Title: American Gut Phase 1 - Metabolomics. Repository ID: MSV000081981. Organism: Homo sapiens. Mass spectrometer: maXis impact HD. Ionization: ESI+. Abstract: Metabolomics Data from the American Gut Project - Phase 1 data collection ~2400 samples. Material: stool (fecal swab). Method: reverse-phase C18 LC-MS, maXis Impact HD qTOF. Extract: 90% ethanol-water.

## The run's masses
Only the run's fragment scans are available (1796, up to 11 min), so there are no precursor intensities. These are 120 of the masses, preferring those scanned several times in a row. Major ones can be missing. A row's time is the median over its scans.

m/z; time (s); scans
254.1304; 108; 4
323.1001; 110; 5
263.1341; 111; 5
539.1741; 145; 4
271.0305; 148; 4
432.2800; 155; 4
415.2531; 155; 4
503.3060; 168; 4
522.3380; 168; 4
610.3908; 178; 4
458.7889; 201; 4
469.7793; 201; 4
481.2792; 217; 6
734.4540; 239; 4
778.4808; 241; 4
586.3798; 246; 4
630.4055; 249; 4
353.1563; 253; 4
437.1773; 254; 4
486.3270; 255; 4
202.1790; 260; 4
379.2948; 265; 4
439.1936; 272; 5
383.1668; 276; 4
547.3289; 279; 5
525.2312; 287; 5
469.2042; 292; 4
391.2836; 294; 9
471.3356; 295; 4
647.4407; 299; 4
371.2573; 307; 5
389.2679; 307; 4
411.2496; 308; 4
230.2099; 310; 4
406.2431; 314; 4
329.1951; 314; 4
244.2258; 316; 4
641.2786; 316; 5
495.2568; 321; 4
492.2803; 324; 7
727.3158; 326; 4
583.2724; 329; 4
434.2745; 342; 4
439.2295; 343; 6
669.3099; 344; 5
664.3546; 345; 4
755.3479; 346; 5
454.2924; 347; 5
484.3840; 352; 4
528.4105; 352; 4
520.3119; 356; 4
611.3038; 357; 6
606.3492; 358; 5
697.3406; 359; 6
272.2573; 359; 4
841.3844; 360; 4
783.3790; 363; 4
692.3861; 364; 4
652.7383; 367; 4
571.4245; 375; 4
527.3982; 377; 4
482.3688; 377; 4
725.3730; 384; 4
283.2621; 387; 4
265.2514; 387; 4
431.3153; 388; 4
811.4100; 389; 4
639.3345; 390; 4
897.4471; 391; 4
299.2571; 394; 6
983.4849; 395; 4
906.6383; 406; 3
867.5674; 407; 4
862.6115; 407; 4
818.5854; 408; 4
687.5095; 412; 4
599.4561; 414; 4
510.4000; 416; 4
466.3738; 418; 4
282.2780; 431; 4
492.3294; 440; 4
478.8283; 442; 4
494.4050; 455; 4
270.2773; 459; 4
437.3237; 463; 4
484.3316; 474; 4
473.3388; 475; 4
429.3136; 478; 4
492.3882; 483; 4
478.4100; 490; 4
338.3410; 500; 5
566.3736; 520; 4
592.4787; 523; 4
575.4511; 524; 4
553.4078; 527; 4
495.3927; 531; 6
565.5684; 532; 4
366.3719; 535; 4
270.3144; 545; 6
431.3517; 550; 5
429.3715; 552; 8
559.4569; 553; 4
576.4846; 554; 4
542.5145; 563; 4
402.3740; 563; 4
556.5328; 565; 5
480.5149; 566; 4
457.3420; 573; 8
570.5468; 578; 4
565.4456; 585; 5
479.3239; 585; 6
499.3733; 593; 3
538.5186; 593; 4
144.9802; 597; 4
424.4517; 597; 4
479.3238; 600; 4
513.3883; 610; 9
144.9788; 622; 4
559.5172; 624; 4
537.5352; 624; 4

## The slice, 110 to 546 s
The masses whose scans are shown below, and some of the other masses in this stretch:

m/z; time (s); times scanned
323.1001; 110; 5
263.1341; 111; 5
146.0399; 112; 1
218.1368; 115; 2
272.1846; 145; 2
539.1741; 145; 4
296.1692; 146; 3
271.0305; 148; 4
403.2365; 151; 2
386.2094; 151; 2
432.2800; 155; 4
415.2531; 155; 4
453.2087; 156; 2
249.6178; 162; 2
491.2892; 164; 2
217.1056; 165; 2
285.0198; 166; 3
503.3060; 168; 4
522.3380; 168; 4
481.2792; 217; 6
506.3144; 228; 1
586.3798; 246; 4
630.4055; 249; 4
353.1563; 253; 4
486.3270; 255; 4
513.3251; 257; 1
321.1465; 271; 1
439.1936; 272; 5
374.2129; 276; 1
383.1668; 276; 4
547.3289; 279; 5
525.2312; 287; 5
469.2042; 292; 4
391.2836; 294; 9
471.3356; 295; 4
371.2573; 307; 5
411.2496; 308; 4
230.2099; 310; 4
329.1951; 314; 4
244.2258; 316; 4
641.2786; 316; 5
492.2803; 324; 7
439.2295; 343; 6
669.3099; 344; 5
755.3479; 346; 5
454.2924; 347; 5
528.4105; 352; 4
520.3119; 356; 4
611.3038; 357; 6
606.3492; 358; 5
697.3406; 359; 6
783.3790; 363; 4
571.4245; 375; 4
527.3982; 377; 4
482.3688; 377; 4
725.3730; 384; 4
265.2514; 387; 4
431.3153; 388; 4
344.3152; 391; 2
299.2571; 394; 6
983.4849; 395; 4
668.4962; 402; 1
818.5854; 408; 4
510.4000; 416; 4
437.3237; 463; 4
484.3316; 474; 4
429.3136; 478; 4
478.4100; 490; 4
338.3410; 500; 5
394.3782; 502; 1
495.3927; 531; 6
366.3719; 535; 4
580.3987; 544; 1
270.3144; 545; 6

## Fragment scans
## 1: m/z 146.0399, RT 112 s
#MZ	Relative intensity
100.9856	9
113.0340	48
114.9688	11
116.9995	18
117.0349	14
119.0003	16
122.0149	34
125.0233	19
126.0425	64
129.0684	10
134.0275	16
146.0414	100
No confident formula. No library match.

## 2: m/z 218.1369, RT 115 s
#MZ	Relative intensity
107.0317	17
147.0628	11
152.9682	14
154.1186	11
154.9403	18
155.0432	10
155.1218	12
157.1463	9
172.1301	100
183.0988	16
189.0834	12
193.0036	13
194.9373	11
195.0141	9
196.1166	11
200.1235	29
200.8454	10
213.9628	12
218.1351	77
Mass differences fit H2O + NH3 to 183.0988, CH2O2 to 172.1301. No confident formula. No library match.

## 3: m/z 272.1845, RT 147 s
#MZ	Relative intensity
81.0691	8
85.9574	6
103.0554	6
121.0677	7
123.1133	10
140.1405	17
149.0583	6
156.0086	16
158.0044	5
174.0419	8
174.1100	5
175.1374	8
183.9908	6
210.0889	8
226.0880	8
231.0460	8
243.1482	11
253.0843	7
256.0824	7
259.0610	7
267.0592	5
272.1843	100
Fragments with one fitting formula: 81.0691 C6H9+. No confident formula. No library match.

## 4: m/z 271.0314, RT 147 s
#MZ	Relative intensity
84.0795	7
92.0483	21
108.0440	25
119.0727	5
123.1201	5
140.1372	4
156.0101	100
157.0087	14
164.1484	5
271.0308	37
Likely sulfamethizole, Cc1nnc(NS(=O)(=O)c2ccc(N)cc2)s1 (C9H10N4O2S2, [M+H]+). (p = 0.89). Class: Benzene and substituted derivatives.
Peaks:
  271.0308: C9H11N4O2S2+ precursor
  108.0440: C6H6NO+
Candidates for C9H10N4O2S2 [M+H]+, with the chance of each:
  sulfamethizole, Cc1nnc(NS(=O)(=O)c2ccc(N)cc2)s1, p=89%
  other, p=11%

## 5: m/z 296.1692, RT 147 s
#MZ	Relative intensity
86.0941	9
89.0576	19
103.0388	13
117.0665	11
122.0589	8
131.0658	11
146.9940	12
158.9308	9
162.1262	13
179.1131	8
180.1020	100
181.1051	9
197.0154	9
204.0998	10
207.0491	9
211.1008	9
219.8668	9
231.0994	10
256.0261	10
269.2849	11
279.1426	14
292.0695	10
Ion formula probably C12H26NO7+. This scan alone may not settle the call. (p = 0.88).
Peaks:
  279.1426: C12H23O7+
  180.1020: C10H14NO2+
  103.0388: C4H7O3+

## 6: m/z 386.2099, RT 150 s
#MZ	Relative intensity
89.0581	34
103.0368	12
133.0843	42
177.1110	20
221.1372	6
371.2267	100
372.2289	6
Likely magnesium adduct ion: MgC13H34N2O9+. (p = 0.74)

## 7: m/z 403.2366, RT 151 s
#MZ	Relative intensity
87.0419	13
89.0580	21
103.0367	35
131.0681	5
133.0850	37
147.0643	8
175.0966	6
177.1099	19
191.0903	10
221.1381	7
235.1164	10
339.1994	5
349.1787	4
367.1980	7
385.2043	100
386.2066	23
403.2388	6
Likely magnesium adduct ion: MgC14H36N4O6Na+. (p = 0.73)

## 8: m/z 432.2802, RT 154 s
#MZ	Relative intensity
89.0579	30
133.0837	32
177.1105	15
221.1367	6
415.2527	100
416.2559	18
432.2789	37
[M+NH4]+ of C18H38O10; best candidate, uncertain: Nonaethylene glycol, OCCOCCOCCOCCOCCOCCOCCOCCOCCO. Another ion of the same compound would help confirm this. (p = 0.57).
Peaks:
  432.2789: C18H42NO10+ precursor
  415.2527: C18H39O10+
  221.1367: C10H21O5+

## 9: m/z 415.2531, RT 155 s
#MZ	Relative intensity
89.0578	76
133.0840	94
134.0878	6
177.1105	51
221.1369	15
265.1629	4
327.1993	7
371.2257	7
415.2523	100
Appears at about the same time as scan 8, and together they fit one molecule, C18H38O10, as [M+NH4]+ there and [M+H]+ here. The ion is then C18H39O10+.

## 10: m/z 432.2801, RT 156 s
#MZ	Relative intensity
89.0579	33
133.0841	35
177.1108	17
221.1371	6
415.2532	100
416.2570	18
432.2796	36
[M+NH4]+ of C18H38O10; best candidate, uncertain: Nonaethylene glycol, OCCOCCOCCOCCOCCOCCOCCOCCOCCO. Another ion of the same compound would help confirm this. (p = 0.57).
Peaks:
  432.2796: C18H42NO10+ precursor
  415.2532: C18H39O10+
  221.1371: C10H21O5+
  177.1108: C8H17O4+

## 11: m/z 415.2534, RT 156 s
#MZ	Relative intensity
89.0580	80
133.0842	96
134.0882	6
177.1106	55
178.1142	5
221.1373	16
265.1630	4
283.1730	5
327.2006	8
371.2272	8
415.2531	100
Comes out with scan 8, and together they fit one molecule, C18H38O10, as [M+NH4]+ there and [M+H]+ here. That would make the ion C18H39O10+.

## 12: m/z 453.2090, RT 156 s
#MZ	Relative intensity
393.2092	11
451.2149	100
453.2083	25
Comes out with scan 8, and the two masses fit one molecule, C18H38O10, as [M+NH4]+ there and [M+K]+ here. The ion is then C18H38KO10+.

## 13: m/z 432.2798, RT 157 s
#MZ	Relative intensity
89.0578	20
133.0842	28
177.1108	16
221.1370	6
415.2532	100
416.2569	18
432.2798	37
[M+NH4]+ of C18H38O10; best candidate, uncertain: Nonaethylene glycol, OCCOCCOCCOCCOCCOCCOCCOCCOCCO. Another ion of the same compound would help confirm this. (p = 0.56).
Peaks:
  432.2798: C18H42NO10+ precursor
  415.2532: C18H39O10+
  221.1370: C10H21O5+
  177.1108: C8H17O4+

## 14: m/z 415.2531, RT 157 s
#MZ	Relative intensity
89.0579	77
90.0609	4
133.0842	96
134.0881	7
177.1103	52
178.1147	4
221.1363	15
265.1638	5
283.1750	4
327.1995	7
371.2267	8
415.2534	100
Comes out with scan 8, and together they fit one molecule, C18H38O10, as [M+NH4]+ there and [M+H]+ here. That would make the ion C18H39O10+.

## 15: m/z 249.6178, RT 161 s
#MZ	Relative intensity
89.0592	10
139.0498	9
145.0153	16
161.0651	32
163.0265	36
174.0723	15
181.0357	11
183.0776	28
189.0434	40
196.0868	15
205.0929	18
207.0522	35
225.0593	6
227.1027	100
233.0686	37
No confident formula. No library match.

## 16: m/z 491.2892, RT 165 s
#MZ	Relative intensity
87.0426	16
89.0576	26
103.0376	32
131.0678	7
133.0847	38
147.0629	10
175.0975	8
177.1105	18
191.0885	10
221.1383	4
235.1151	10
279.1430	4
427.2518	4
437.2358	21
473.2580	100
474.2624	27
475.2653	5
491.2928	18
Ion formula probably C28H44O5P+. This spectrum alone may not be enough to confirm it.

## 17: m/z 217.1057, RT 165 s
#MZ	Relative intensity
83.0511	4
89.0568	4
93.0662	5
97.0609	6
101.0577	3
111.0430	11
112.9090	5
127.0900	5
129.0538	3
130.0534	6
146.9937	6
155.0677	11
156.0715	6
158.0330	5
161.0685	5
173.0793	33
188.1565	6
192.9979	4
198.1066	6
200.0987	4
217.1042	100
Likely Azimexon, CC(C)(N1CC1C#N)N1CC1C(N)=O (C9H14N4O, [M+Na]+).

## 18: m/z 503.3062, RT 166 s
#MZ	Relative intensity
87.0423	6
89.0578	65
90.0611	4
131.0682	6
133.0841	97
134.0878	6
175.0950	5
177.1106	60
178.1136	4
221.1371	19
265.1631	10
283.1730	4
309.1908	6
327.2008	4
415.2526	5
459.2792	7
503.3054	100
Composition C22H47O12+; not identified further. This scan alone may not settle the call.

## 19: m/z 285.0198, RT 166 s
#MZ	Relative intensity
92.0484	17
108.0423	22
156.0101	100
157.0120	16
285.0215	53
Likely Sulfachloropyridazine, Nc1ccc(S(=O)(=O)Nc2ccc(Cl)nn2)cc1 (C10H9ClN4O2S, [M+H]+). (p = 0.89). Class: Benzene and substituted derivatives.
Peaks:
  285.0215: C10H10ClN4O2S+ precursor
  108.0423: C4H4N4+•
  92.0484: C6H6N+
Candidates for C10H9ClN4O2S [M+H]+, with the chance of each:
  Sulfachloropyridazine, Nc1ccc(S(=O)(=O)Nc2ccc(Cl)nn2)cc1, p=89%
  Sulfaclozine, Nc1ccc(S(=O)(=O)Nc2cncc(Cl)n2)cc1, p=4%
  other, p=7%

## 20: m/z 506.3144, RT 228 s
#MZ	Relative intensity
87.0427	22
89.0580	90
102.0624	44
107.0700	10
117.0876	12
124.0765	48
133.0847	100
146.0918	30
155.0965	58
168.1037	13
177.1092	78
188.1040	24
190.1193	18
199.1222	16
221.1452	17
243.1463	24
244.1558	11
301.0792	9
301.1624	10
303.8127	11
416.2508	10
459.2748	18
Fragments with one fitting formula: 146.0918 C5H12N3O2+, 107.0700 C4H11O3+. No confident formula. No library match.

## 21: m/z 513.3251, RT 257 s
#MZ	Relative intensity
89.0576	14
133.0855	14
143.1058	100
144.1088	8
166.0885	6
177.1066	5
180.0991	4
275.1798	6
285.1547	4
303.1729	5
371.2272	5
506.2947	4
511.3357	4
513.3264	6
Ion formula probably C24H49O11+. (p = 0.70).
Peaks:
  513.3264: C24H49O11+ precursor
  371.2272: C16H35O9+
  285.1547: C11H25O8+
  275.1798: C21H23+
  143.1058: C8H15O2+

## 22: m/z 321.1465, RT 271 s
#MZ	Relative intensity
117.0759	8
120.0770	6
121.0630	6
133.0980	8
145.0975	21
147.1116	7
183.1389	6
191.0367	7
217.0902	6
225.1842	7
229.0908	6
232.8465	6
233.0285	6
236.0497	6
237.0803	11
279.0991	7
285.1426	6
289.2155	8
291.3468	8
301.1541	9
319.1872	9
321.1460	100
Mass differences fit C3H6 to 279.0991. Fragments with one fitting formula: 147.1116 C6H15N2O2+. No confident formula. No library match.

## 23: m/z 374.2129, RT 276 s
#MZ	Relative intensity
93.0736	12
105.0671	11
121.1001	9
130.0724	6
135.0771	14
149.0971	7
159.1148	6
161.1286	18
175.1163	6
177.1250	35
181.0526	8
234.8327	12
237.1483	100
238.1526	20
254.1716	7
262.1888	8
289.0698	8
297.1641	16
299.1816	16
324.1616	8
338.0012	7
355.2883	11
Mass differences fit C2H5NO2 to 299.1816. Fragments with one fitting formula: 121.1001 C9H13+. No confident formula. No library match.

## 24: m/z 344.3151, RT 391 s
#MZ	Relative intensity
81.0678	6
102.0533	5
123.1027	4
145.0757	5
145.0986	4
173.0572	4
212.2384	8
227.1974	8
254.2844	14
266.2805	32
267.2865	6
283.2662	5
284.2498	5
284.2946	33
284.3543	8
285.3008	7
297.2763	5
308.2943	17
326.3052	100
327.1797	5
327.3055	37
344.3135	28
C20H42NO3+; most likely C20H41NO3 as [M+H]+. No structure assigned. This scan alone may not settle the call. (p = 0.81).
Peaks:
  344.3135: C20H42NO3+ precursor
  326.3052: C20H40NO2+
  308.2943: C20H38NO+
  284.2946: C18H38NO+
  254.2844: C17H36N+

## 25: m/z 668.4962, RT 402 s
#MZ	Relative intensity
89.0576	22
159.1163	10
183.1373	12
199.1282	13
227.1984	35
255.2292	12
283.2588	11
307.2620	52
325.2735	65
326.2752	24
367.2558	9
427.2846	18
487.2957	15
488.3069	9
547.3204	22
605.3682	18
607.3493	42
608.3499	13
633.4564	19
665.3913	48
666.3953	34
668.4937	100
Ion formula probably C34H70NO11+. This spectrum alone may not be enough to confirm it.

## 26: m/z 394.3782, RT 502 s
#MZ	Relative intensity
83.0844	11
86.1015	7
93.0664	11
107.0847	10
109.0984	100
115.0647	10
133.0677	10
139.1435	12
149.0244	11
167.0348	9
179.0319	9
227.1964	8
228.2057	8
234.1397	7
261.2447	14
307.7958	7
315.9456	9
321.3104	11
Fragments with one fitting formula: 107.0847 C8H11+, 83.0844 C6H11+. No confident formula. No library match.

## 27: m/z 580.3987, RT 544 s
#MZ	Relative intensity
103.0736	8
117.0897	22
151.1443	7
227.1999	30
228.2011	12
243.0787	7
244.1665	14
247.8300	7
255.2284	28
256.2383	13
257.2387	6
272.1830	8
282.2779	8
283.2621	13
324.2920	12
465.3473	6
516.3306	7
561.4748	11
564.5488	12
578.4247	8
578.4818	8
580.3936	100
Ion formula probably C29H59NO8P+. This scan alone may not settle the call.

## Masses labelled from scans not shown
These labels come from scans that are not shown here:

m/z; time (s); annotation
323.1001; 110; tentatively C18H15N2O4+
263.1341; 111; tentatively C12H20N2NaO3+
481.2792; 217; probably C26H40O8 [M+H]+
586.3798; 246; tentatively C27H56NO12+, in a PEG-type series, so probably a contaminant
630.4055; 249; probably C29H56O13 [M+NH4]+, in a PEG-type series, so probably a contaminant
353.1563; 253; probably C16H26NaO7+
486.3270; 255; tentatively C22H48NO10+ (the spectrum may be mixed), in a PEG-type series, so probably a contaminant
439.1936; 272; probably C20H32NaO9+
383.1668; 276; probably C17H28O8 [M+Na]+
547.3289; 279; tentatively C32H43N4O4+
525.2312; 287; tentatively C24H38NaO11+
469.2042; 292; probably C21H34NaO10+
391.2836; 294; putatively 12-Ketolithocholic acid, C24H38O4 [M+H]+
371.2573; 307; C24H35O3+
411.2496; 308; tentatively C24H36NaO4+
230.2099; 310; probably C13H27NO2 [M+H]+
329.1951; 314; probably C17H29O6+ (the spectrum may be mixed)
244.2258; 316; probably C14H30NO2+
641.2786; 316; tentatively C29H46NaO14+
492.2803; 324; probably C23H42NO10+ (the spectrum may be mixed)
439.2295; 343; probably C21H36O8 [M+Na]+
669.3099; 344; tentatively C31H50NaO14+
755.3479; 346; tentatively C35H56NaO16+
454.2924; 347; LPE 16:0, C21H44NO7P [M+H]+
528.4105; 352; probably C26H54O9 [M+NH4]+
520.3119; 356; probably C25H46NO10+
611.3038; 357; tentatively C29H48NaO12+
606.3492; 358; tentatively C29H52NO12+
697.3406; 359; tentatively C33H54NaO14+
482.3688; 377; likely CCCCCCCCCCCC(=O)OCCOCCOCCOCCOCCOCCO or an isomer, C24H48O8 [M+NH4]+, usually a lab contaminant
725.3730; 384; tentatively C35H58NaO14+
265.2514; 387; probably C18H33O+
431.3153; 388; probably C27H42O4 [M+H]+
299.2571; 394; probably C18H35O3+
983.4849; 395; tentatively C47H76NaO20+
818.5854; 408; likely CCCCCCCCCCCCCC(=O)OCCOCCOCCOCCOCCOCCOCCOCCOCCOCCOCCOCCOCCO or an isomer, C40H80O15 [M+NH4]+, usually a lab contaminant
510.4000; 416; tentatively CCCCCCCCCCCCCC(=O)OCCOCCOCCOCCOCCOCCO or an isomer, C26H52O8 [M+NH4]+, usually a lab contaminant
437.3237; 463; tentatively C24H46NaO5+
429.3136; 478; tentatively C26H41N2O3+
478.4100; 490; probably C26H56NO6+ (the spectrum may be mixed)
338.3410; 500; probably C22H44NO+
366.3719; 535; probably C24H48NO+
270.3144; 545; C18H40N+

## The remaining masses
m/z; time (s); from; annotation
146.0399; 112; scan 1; no label
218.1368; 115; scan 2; no label
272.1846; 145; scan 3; no label
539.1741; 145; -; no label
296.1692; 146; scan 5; tentatively C12H26NO7+
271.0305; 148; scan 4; likely sulfamethizole, C9H10N4O2S2 [M+H]+, often an added standard
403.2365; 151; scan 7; probably a magnesium adduct ion, in a PEG-type series, so probably a contaminant
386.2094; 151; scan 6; probably a magnesium adduct ion, in a PEG-type series, so probably a contaminant
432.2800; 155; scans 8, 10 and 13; tentatively Nonaethylene glycol, C18H38O10 [M+NH4]+, usually a lab contaminant
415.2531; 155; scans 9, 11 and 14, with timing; probably [M+H]+ of the molecule that gives 432.2800 (tentatively Nonaethylene glycol), usually a lab contaminant
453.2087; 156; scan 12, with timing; probably [M+K]+ of the molecule that gives 432.2800 (tentatively Nonaethylene glycol), usually a lab contaminant
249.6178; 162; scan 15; no label
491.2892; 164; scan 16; tentatively C28H44O5P+, in a PEG-type series, so probably a contaminant
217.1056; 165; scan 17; likely Azimexon, C9H14N4O [M+Na]+
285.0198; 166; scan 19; likely Sulfachloropyridazine, C10H9ClN4O2S [M+H]+, often an added standard
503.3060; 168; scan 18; probably C22H47O12+
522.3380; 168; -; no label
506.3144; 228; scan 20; no label
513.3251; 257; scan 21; tentatively C24H49O11+, in a PEG-type series, so probably a contaminant
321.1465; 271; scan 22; no label
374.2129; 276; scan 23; no label
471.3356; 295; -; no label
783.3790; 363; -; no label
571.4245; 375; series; probably a PEG-type polymer or detergent, one of a series with steps of C2H4O
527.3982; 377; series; probably a PEG-type polymer or detergent, one of a series with steps of C2H4O
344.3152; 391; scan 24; probably C20H41NO3 [M+H]+
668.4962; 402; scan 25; tentatively C34H70NO11+
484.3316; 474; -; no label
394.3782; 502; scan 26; no label
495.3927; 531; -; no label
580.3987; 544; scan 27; tentatively C29H59NO8P+

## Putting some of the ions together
- At 155 s, 3 masses probably come from one molecule, tentatively Nonaethylene glycol (C18H38O10), usually a lab contaminant: 432.2800 [M+NH4]+, 415.2531 [M+H]+ and 453.2087 [M+K]+.